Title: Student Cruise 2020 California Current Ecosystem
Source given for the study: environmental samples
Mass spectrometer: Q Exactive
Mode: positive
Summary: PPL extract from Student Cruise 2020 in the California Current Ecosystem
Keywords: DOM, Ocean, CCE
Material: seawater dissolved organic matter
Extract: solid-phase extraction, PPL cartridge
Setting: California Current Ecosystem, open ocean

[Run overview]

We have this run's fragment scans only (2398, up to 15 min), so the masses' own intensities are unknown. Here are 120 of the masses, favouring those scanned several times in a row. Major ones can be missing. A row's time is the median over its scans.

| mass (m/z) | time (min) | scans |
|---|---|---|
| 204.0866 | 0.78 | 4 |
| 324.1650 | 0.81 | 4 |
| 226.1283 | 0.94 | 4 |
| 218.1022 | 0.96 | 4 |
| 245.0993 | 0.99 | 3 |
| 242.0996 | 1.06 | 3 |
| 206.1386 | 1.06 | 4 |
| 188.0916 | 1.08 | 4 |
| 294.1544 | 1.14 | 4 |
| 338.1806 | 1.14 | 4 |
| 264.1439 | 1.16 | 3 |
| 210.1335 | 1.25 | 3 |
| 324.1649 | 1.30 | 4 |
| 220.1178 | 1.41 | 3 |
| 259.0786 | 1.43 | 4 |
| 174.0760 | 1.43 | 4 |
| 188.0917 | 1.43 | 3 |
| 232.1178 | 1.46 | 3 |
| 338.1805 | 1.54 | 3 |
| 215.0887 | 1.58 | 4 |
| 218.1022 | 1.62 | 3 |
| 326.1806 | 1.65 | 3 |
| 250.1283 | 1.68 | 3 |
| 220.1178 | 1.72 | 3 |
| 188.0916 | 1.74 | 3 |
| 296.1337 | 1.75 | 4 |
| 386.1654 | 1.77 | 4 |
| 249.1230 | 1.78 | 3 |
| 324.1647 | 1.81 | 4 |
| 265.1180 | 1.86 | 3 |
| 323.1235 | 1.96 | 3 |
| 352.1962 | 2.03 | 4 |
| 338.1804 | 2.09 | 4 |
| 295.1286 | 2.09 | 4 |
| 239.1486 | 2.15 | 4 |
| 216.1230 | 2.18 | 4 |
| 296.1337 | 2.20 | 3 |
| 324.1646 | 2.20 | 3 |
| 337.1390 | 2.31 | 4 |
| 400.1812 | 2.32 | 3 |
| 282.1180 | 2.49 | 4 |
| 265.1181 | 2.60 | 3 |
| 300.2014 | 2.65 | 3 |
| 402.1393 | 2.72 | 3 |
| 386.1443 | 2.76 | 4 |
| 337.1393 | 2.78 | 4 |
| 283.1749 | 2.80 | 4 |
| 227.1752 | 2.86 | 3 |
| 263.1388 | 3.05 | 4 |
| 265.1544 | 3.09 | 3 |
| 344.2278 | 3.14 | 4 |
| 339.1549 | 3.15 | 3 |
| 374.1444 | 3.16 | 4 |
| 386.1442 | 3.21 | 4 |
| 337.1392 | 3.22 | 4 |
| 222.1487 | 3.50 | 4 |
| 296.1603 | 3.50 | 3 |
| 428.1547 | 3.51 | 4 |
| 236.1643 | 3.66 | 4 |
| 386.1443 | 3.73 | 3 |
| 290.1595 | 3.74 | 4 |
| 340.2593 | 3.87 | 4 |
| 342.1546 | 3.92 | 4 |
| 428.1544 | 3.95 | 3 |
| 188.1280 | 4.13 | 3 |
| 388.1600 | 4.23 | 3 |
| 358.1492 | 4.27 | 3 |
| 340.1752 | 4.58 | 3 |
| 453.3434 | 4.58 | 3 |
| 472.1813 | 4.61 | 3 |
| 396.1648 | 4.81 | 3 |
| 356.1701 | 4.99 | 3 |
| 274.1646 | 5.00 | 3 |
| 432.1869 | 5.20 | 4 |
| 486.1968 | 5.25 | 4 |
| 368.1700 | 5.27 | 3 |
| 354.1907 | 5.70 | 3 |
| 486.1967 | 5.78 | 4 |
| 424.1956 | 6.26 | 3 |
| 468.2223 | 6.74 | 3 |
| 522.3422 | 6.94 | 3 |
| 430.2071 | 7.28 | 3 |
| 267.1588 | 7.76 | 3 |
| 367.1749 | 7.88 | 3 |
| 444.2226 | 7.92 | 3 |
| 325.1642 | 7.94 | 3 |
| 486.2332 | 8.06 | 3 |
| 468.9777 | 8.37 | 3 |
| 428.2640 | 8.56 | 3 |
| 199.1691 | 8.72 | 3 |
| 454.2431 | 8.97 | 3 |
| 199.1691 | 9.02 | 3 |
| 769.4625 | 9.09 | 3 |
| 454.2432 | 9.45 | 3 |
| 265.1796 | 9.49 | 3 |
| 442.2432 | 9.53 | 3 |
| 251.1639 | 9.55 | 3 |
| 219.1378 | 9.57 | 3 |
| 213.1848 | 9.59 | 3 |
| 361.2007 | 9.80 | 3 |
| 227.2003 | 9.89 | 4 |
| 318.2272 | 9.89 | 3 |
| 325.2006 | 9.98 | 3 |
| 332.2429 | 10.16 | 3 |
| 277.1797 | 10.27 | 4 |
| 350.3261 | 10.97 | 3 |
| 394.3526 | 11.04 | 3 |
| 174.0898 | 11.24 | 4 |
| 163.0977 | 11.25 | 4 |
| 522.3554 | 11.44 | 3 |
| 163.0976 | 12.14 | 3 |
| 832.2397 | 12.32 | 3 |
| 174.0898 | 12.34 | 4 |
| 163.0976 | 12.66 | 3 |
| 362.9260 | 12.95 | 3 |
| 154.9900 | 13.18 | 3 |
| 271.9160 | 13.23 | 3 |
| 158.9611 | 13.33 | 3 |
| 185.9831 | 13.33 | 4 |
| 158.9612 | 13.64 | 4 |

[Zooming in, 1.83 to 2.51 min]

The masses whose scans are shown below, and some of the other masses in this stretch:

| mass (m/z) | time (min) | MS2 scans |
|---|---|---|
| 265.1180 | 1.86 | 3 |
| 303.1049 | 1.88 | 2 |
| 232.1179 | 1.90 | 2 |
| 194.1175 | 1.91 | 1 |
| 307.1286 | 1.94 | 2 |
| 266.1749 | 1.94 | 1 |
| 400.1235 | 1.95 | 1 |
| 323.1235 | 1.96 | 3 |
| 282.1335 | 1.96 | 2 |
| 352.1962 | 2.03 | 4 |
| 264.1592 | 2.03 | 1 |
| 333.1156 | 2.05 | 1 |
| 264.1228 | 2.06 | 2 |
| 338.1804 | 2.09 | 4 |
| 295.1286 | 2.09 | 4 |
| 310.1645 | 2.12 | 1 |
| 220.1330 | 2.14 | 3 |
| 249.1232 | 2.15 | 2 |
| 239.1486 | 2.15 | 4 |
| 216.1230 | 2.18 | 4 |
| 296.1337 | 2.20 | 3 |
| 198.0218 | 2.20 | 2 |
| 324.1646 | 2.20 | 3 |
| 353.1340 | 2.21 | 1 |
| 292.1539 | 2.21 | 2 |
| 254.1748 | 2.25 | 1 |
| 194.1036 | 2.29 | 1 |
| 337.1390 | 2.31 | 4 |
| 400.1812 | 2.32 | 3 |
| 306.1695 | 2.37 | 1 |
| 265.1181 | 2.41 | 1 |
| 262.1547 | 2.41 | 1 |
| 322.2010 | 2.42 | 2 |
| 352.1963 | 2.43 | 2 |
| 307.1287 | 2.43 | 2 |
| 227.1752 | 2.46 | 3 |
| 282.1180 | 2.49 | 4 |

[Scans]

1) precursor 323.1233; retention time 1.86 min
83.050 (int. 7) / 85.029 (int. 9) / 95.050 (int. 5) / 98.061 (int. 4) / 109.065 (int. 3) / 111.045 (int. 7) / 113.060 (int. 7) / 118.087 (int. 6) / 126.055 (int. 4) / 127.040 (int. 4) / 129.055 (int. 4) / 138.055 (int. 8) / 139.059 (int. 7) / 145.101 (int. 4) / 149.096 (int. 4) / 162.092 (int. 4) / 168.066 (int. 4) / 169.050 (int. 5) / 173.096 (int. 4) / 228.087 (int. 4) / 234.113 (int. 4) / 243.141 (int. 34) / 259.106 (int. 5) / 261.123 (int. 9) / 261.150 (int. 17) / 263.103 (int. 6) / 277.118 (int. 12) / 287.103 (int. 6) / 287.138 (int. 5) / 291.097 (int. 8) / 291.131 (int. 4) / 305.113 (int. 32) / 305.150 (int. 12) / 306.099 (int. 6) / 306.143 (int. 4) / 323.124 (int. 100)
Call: Best ion formula, uncertain: C15H19N2O6+.
Peak assignments:
  323.124 = C15H19N2O6+ (precursor)
  306.099 = C15H16NO6+ loss of NH3
  305.113 = C15H17N2O5+ loss of H2O
  287.103 = C15H15N2O4+ loss of 2 H2O
  263.103 = C13H15N2O4+ loss of C2H4O2
  261.123 = C14H17N2O3+ loss of CH2O3
  259.106 = C11H17NO6+•
  234.113 = C13H16NO3+ loss of C2H3NO3
  228.087 = C10H14NO5+ loss of C5H5NO
  173.096 = C12H13O+
  169.050 = C8H9O4+
  168.066 = C8H10NO3+
  162.092 = C10H12NO+
  149.096 = C10H13O+
  145.101 = C11H13+
  138.055 = C7H8NO2+
  129.055 = C6H9O3+
  127.040 = C6H7O3+
  126.055 = C6H8NO2+
  118.087 = C5H12NO2+
  113.060 = C6H9O2+
  111.045 = C6H7O2+
  109.065 = C7H9O+
  98.061 = C5H8NO+
  95.050 = C6H7O+
  85.029 = C4H5O2+
  83.050 = C5H7O+

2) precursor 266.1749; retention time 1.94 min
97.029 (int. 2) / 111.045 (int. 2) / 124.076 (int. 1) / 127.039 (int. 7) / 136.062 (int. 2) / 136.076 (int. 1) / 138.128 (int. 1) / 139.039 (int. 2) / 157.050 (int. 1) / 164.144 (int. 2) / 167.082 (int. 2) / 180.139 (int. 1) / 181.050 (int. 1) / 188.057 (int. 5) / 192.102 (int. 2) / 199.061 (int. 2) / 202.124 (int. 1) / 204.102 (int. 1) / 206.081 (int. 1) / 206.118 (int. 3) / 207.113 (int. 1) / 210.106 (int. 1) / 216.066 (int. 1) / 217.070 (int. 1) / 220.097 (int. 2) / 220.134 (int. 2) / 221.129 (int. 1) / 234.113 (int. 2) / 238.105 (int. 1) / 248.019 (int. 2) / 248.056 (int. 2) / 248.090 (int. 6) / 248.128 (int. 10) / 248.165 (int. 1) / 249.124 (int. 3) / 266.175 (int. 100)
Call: Best ion formula, uncertain: C15H24NO3+.

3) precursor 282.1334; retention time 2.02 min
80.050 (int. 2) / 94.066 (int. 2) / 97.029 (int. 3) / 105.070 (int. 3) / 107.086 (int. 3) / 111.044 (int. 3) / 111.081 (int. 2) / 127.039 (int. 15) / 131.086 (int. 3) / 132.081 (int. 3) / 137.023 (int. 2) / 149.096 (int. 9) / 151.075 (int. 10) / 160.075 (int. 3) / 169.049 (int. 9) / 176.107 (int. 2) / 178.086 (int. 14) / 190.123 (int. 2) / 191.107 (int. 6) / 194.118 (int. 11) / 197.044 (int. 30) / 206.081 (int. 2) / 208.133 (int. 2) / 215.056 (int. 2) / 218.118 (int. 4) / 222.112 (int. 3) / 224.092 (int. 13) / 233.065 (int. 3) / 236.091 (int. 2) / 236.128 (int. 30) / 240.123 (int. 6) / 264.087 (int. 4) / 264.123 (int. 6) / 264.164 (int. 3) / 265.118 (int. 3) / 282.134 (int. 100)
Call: Likely CC(=O)CC(C)NC(Cc1ccc(O)c(O)c1)C(=O)O or a close isomer (C14H19NO5, [M+H]+).
Peak assignments:
  282.134 = C14H20NO5+ (precursor)
  264.123 = C14H18NO4+ loss of H2O
  240.123 = C12H18NO4+ loss of C2H2O
  236.128 = C13H18NO3+ loss of CH2O2
  224.092 = C11H14NO4+ loss of C3H6O
  218.118 = C13H16NO2+ loss of CH2O2 + H2O
  208.133 = C12H18NO2+ loss of C2H2O3
  197.044 = C9H9O5+ loss of C5H11N
  194.118 = C11H16NO2+ loss of C3H4O3
  191.107 = C12H15O2+ loss of C2H5NO3
  190.123 = C12H16NO+ loss of C2H4O4
  178.086 = C10H12NO2+
  176.107 = C11H14NO+
  169.049 = C8H9O4+
  160.075 = C10H10NO+
  151.075 = C9H11O2+
  149.096 = C10H13O+
  137.023 = C7H5O3+
  132.081 = C9H10N+
  131.086 = C10H11+
  127.039 = C6H7O3+
  111.081 = C7H11O+
  111.044 = C6H7O2+
  107.086 = C8H11+
  105.070 = C8H9+
  97.029 = C5H5O2+
  94.066 = C6H8N+
  80.050 = C5H6N+

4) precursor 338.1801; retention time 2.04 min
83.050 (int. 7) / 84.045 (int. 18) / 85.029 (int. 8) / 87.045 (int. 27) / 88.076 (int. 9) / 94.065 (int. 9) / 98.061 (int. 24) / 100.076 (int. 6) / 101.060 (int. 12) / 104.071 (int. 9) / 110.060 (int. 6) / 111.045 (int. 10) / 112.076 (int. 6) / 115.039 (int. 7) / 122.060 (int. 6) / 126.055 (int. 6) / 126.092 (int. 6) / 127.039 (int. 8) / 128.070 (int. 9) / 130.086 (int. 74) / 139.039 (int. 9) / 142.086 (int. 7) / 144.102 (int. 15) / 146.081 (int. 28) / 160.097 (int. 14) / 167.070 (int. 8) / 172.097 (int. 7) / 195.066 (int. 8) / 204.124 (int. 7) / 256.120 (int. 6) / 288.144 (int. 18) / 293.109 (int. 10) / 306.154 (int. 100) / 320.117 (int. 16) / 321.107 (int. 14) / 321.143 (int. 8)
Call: C14H28NO8+; most likely C14H27NO8 as [M+H]+. No structure assigned. Likely class: Organooxygen compounds.
Peak assignments:
  288.144 = C13H22NO6+
  256.120 = C12H18NO5+
  204.124 = C9H18NO4+
  172.097 = C8H14NO3+
  167.070 = C9H11O3+
  160.097 = C7H14NO3+
  146.081 = C6H12NO3+
  144.102 = C7H14NO2+
  142.086 = C7H12NO2+
  139.039 = C7H7O3+
  130.086 = C6H12NO2+
  128.070 = C6H10NO2+
  127.039 = C6H7O3+
  126.092 = C7H12NO+
  126.055 = C6H8NO2+
  122.060 = C7H8NO+
  115.039 = C5H7O3+
  112.076 = C6H10NO+
  111.045 = C6H7O2+
  110.060 = C6H8NO+
  104.071 = C4H10NO2+
  101.060 = C5H9O2+
  100.076 = C5H10NO+
  98.061 = C5H8NO+
  94.065 = C6H8N+
  88.076 = C4H10NO+
  87.045 = C4H7O2+
  85.029 = C4H5O2+
  84.045 = C4H6NO+
  83.050 = C5H7O+

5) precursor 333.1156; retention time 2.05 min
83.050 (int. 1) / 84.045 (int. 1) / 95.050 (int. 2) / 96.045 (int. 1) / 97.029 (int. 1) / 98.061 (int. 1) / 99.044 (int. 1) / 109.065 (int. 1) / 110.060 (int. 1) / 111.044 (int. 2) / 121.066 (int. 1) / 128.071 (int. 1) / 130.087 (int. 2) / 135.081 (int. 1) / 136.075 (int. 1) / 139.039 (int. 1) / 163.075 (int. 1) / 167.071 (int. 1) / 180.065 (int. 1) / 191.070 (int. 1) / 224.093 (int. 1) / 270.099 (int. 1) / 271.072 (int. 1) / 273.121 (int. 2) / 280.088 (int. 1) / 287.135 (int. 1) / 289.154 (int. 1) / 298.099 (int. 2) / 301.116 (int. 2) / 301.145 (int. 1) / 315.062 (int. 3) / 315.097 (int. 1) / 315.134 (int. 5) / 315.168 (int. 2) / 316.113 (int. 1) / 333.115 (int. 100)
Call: Composition C12H22NaO9+; not identified further. This ion alone may not settle the call.

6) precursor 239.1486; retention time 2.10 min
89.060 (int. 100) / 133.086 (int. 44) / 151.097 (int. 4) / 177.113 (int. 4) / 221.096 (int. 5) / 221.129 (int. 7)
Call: [M+H]+ of C10H22O6, probably pentaethylene glycol, OCCOCCOCCOCCOCCO. Likely class: Organooxygen compounds.
Peak assignments:
  177.113 = C8H17O4+ (piece *CCOCCOCCOCCO)
  133.086 = C6H13O3+ (piece *CCOCCOCCO)
  89.060 = C4H9O2+ (piece *CCOCCO)
Chance of each structure for C10H22O6 [M+H]+:
  pentaethylene glycol, OCCOCCOCCOCCOCCO (77%)
  not listed (23%)

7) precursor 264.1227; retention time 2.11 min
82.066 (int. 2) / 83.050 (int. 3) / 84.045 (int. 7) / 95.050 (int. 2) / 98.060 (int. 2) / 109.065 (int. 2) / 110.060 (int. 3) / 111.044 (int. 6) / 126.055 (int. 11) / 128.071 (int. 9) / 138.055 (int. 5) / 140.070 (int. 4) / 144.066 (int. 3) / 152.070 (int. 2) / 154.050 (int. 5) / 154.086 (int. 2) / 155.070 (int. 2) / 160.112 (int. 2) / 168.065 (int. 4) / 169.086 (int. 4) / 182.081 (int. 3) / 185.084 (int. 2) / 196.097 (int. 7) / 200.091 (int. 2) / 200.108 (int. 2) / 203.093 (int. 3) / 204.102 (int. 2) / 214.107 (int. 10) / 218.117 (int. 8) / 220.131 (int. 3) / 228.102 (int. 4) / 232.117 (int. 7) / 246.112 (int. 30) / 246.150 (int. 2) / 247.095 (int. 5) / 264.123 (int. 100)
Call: Composition C14H18NO4+; not identified further.
Peak assignments:
  264.123 = C14H18NO4+ (precursor)
  228.102 = C14H14NO2+ loss of 2 H2O
  218.117 = C13H16NO2+ loss of CH2O2
  214.107 = C10H16NO4+ loss of C4H2
  204.102 = C12H14NO2+ loss of C2H4O2
  200.108 = C13H14NO+ loss of CH2O2 + H2O
  196.097 = C10H14NO3+ loss of C4H4O
  182.081 = C9H12NO3+ loss of C5H6O
  169.086 = C9H13O3+ loss of C5H5NO
  168.065 = C8H10NO3+ loss of C6H8O
  160.112 = C11H14N+
  155.070 = C8H11O3+
  154.086 = C8H12NO2+
  154.050 = C7H8NO3+
  152.070 = C8H10NO2+
  144.066 = C6H10NO3+
  140.070 = C7H10NO2+
  138.055 = C7H8NO2+
  128.071 = C6H10NO2+
  126.055 = C6H8NO2+
  111.044 = C6H7O2+
  110.060 = C6H8NO+
  109.065 = C7H9O+
  98.060 = C5H8NO+
  95.050 = C6H7O+
  84.045 = C4H6NO+
  83.050 = C5H7O+
  82.066 = C5H8N+

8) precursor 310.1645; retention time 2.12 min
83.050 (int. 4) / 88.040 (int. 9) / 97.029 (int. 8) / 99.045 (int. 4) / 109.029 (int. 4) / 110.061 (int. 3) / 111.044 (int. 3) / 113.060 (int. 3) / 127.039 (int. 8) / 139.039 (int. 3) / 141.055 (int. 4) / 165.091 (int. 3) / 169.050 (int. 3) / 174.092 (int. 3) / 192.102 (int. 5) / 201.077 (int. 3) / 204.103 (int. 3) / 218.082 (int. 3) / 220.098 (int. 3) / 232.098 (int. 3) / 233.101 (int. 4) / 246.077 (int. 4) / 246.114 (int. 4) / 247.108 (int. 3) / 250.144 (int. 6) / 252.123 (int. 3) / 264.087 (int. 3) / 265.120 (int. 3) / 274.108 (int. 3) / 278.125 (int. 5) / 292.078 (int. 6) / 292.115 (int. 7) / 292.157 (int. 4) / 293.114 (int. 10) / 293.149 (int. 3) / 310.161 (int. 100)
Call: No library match. No formula scored well. Precursor loses C2H4O2 to 250.144. Small ions: 169.050 C8H9O4+, 141.055 C7H9O3+, 139.039 C7H7O3+, 127.039 C6H7O3+, 113.060 C6H9O2+, 111.044 C6H7O2+, 110.061 C6H8NO+, 109.029 C6H5O2+, 99.045 C5H7O2+, 97.029 C5H5O2+, 88.040 C3H6NO2+, 83.050 C5H7O+.

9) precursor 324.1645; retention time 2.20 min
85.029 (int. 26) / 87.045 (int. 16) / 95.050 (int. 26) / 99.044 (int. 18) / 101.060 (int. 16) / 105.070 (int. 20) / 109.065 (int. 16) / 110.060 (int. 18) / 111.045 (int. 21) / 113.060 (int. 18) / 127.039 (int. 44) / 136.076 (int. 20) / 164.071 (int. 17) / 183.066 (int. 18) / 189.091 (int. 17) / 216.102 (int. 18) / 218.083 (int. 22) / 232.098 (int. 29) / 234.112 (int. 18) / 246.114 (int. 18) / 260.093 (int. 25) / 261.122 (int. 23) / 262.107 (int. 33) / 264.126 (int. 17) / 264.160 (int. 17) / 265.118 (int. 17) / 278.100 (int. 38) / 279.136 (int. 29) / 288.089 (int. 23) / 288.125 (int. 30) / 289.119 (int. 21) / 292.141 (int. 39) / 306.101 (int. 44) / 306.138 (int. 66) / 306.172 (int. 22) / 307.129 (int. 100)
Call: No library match. No formula scored well. Small ions: 136.076 C8H10NO+, 127.039 C6H7O3+, 113.060 C6H9O2+, 111.045 C6H7O2+, 110.060 C6H8NO+, 109.065 C7H9O+, 105.070 C8H9+, 101.060 C5H9O2+, 99.044 C5H7O2+, 95.050 C6H7O+, 87.045 C4H7O2+, 85.029 C4H5O2+. Possible markers: 136.076 (tyrosine immonium).

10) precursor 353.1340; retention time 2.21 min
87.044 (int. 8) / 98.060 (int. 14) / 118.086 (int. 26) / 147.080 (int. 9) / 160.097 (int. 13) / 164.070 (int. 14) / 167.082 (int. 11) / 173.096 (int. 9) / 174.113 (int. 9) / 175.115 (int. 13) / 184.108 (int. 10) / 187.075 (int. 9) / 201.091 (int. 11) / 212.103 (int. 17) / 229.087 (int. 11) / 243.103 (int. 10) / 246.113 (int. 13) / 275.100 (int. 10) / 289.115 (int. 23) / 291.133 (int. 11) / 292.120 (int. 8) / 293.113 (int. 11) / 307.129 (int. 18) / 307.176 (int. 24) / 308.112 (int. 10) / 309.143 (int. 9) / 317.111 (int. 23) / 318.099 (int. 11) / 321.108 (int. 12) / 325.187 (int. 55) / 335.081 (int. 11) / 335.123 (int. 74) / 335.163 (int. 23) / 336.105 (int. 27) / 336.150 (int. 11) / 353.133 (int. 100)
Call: Best ion formula, uncertain: C16H21N2O7+.

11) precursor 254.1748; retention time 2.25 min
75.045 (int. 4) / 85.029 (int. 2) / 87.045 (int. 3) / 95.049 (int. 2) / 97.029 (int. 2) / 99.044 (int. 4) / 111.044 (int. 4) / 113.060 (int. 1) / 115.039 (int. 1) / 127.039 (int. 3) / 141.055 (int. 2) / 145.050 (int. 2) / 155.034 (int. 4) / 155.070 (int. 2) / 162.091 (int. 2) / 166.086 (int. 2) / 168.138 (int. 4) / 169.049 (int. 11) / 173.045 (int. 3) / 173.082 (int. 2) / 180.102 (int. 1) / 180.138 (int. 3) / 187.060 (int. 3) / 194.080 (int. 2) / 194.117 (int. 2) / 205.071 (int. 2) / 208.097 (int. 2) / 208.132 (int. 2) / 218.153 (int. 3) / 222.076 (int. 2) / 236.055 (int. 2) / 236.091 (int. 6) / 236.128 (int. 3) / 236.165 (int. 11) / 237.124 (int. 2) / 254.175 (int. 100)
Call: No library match. No formula scored well. Precursor loses H2O to 236.165, 2 H2O to 218.153. Small ions: 141.055 C7H9O3+, 127.039 C6H7O3+, 115.039 C5H7O3+, 113.060 C6H9O2+, 111.044 C6H7O2+, 99.044 C5H7O2+, 97.029 C5H5O2+, 95.049 C6H7O+, 87.045 C4H7O2+, 85.029 C4H5O2+, 75.045 C3H7O2+.

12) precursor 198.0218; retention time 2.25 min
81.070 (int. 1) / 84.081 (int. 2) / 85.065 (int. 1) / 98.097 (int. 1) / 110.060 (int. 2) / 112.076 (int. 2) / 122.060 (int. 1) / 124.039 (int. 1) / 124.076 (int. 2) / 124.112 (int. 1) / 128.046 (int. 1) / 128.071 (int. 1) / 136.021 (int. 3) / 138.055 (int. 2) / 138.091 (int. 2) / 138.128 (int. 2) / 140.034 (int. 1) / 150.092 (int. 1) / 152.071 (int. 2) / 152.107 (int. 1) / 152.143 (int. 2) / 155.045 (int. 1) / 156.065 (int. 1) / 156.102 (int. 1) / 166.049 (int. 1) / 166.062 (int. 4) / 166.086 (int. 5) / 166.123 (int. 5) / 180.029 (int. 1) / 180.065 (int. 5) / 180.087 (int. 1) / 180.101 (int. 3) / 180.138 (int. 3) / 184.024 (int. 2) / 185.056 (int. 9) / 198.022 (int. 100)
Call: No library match. No formula scored well. Small ions: 140.034 C6H6NO3+, 138.055 C7H8NO2+, 124.039 C6H6NO2+, 122.060 C7H8NO+, 110.060 C6H8NO+.

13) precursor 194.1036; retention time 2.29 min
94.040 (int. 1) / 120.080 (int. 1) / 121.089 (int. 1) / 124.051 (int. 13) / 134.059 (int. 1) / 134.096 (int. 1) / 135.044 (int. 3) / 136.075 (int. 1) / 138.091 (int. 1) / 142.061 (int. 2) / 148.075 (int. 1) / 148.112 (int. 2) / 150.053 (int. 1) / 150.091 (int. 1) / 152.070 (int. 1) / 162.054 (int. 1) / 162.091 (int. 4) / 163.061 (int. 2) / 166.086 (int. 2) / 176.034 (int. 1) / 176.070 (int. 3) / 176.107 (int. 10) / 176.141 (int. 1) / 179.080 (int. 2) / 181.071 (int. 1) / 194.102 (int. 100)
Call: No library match. No formula scored well. Precursor loses CH5N to 163.061. Small ions: 134.096 C9H12N+, 124.051 C5H6N3O+, 94.040 C4H4N3+.

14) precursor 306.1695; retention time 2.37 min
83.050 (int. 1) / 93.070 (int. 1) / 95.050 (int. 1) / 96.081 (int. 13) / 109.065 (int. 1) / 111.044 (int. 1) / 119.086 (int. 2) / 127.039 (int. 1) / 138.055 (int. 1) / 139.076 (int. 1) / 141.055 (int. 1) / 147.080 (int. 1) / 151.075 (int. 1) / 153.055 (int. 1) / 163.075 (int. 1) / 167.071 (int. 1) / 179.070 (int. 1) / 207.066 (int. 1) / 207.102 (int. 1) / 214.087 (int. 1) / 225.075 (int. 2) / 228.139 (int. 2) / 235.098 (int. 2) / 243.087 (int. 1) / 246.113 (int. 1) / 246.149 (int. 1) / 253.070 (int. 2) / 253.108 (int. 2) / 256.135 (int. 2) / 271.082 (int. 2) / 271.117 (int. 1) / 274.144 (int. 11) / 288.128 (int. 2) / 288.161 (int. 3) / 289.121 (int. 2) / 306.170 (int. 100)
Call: [M+H]+ of C17H23NO4; a weak lead is COC1CC=C2CCN3CCCC4(O)COC(=O)C=C4C23C1 or something close to it.
Peak assignments:
  306.170 = C17H24NO4+ (precursor)
  274.144 = C16H20NO3+ loss of CH4O
  246.149 = C15H20NO2+ loss of C2H4O2
  246.113 = C14H16NO3+ loss of C3H8O
  235.098 = C13H15O4+ loss of C4H9N
  228.139 = C15H18NO+ loss of C2H6O3
  207.102 = C12H15O3+ loss of C5H9NO
  207.066 = C11H11O4+ loss of C6H13N
  179.070 = C10H11O3+
  167.071 = C9H11O3+
  163.075 = C10H11O2+
  153.055 = C8H9O3+
  151.075 = C9H11O2+
  147.080 = C10H11O+
  141.055 = C7H9O3+
  139.076 = C8H11O2+
  138.055 = C7H8NO2+
  127.039 = C6H7O3+
  119.086 = C9H11+
  111.044 = C6H7O2+
  109.065 = C7H9O+
  96.081 = C6H10N+
  95.050 = C6H7O+
  93.070 = C7H9+
  83.050 = C5H7O+
Chance of each structure for C17H23NO4 [M+H]+:
  COC1CC=C2CCN3CCCC4(O)COC(=O)C=C4C23C1 (18%)
  not listed (82%)

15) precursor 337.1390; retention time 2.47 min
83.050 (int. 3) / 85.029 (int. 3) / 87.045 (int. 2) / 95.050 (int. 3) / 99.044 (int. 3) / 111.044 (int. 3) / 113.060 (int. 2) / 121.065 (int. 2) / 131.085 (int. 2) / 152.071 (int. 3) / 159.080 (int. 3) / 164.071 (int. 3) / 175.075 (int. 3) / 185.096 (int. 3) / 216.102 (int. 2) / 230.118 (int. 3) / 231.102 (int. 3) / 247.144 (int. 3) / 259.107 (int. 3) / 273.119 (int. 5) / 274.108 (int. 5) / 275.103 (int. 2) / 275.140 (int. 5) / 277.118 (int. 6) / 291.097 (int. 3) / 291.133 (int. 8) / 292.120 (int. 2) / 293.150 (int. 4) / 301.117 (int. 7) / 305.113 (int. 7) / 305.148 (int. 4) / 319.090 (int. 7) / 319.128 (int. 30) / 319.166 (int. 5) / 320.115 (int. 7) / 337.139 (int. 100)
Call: Composition C16H21N2O6+; not identified further.

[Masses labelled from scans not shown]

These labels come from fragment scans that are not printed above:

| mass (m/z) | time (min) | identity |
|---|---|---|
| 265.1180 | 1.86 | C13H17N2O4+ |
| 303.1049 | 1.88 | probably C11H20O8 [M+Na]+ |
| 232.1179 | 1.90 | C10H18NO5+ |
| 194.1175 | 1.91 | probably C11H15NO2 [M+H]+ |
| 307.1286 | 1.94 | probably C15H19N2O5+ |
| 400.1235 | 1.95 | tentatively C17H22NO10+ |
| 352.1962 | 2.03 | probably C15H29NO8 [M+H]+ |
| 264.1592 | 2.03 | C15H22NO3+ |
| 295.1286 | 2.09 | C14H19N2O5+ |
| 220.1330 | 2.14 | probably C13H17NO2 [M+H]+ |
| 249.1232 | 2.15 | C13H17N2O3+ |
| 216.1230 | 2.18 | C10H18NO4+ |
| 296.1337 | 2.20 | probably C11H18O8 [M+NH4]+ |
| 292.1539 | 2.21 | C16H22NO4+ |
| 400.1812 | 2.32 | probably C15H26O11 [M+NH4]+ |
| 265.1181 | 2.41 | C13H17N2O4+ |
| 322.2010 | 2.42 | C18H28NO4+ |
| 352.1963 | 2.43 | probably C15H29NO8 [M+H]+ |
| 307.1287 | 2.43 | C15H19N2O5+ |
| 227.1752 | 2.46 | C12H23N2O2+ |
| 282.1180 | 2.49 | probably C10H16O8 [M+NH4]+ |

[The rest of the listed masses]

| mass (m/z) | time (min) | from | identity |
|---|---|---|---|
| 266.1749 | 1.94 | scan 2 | tentatively C15H24NO3+ |
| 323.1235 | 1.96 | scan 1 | tentatively C15H19N2O6+ |
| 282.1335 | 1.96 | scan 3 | likely CC(=O)CC(C)NC(Cc1ccc(O)c(O)c1)C(=O)O or an isomer, C14H19NO5 [M+H]+ |
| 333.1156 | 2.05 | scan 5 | probably C12H22NaO9+ |
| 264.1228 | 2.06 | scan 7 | C14H18NO4+ |
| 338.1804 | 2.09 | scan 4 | probably C14H27NO8 [M+H]+ |
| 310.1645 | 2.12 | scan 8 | not assigned |
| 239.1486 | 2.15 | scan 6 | likely pentaethylene glycol, C10H22O6 [M+H]+, usually a lab contaminant |
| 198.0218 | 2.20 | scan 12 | not assigned |
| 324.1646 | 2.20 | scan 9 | not assigned |
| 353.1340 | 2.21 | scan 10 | tentatively C16H21N2O7+ |
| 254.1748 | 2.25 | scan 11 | not assigned |
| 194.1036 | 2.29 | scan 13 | not assigned |
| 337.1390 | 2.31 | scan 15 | probably C16H21N2O6+ |
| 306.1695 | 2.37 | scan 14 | tentatively COC1CC=C2CCN3CCCC4(O)COC(=O)C=C4C23C1 or an isomer, C17H23NO4 [M+H]+ |
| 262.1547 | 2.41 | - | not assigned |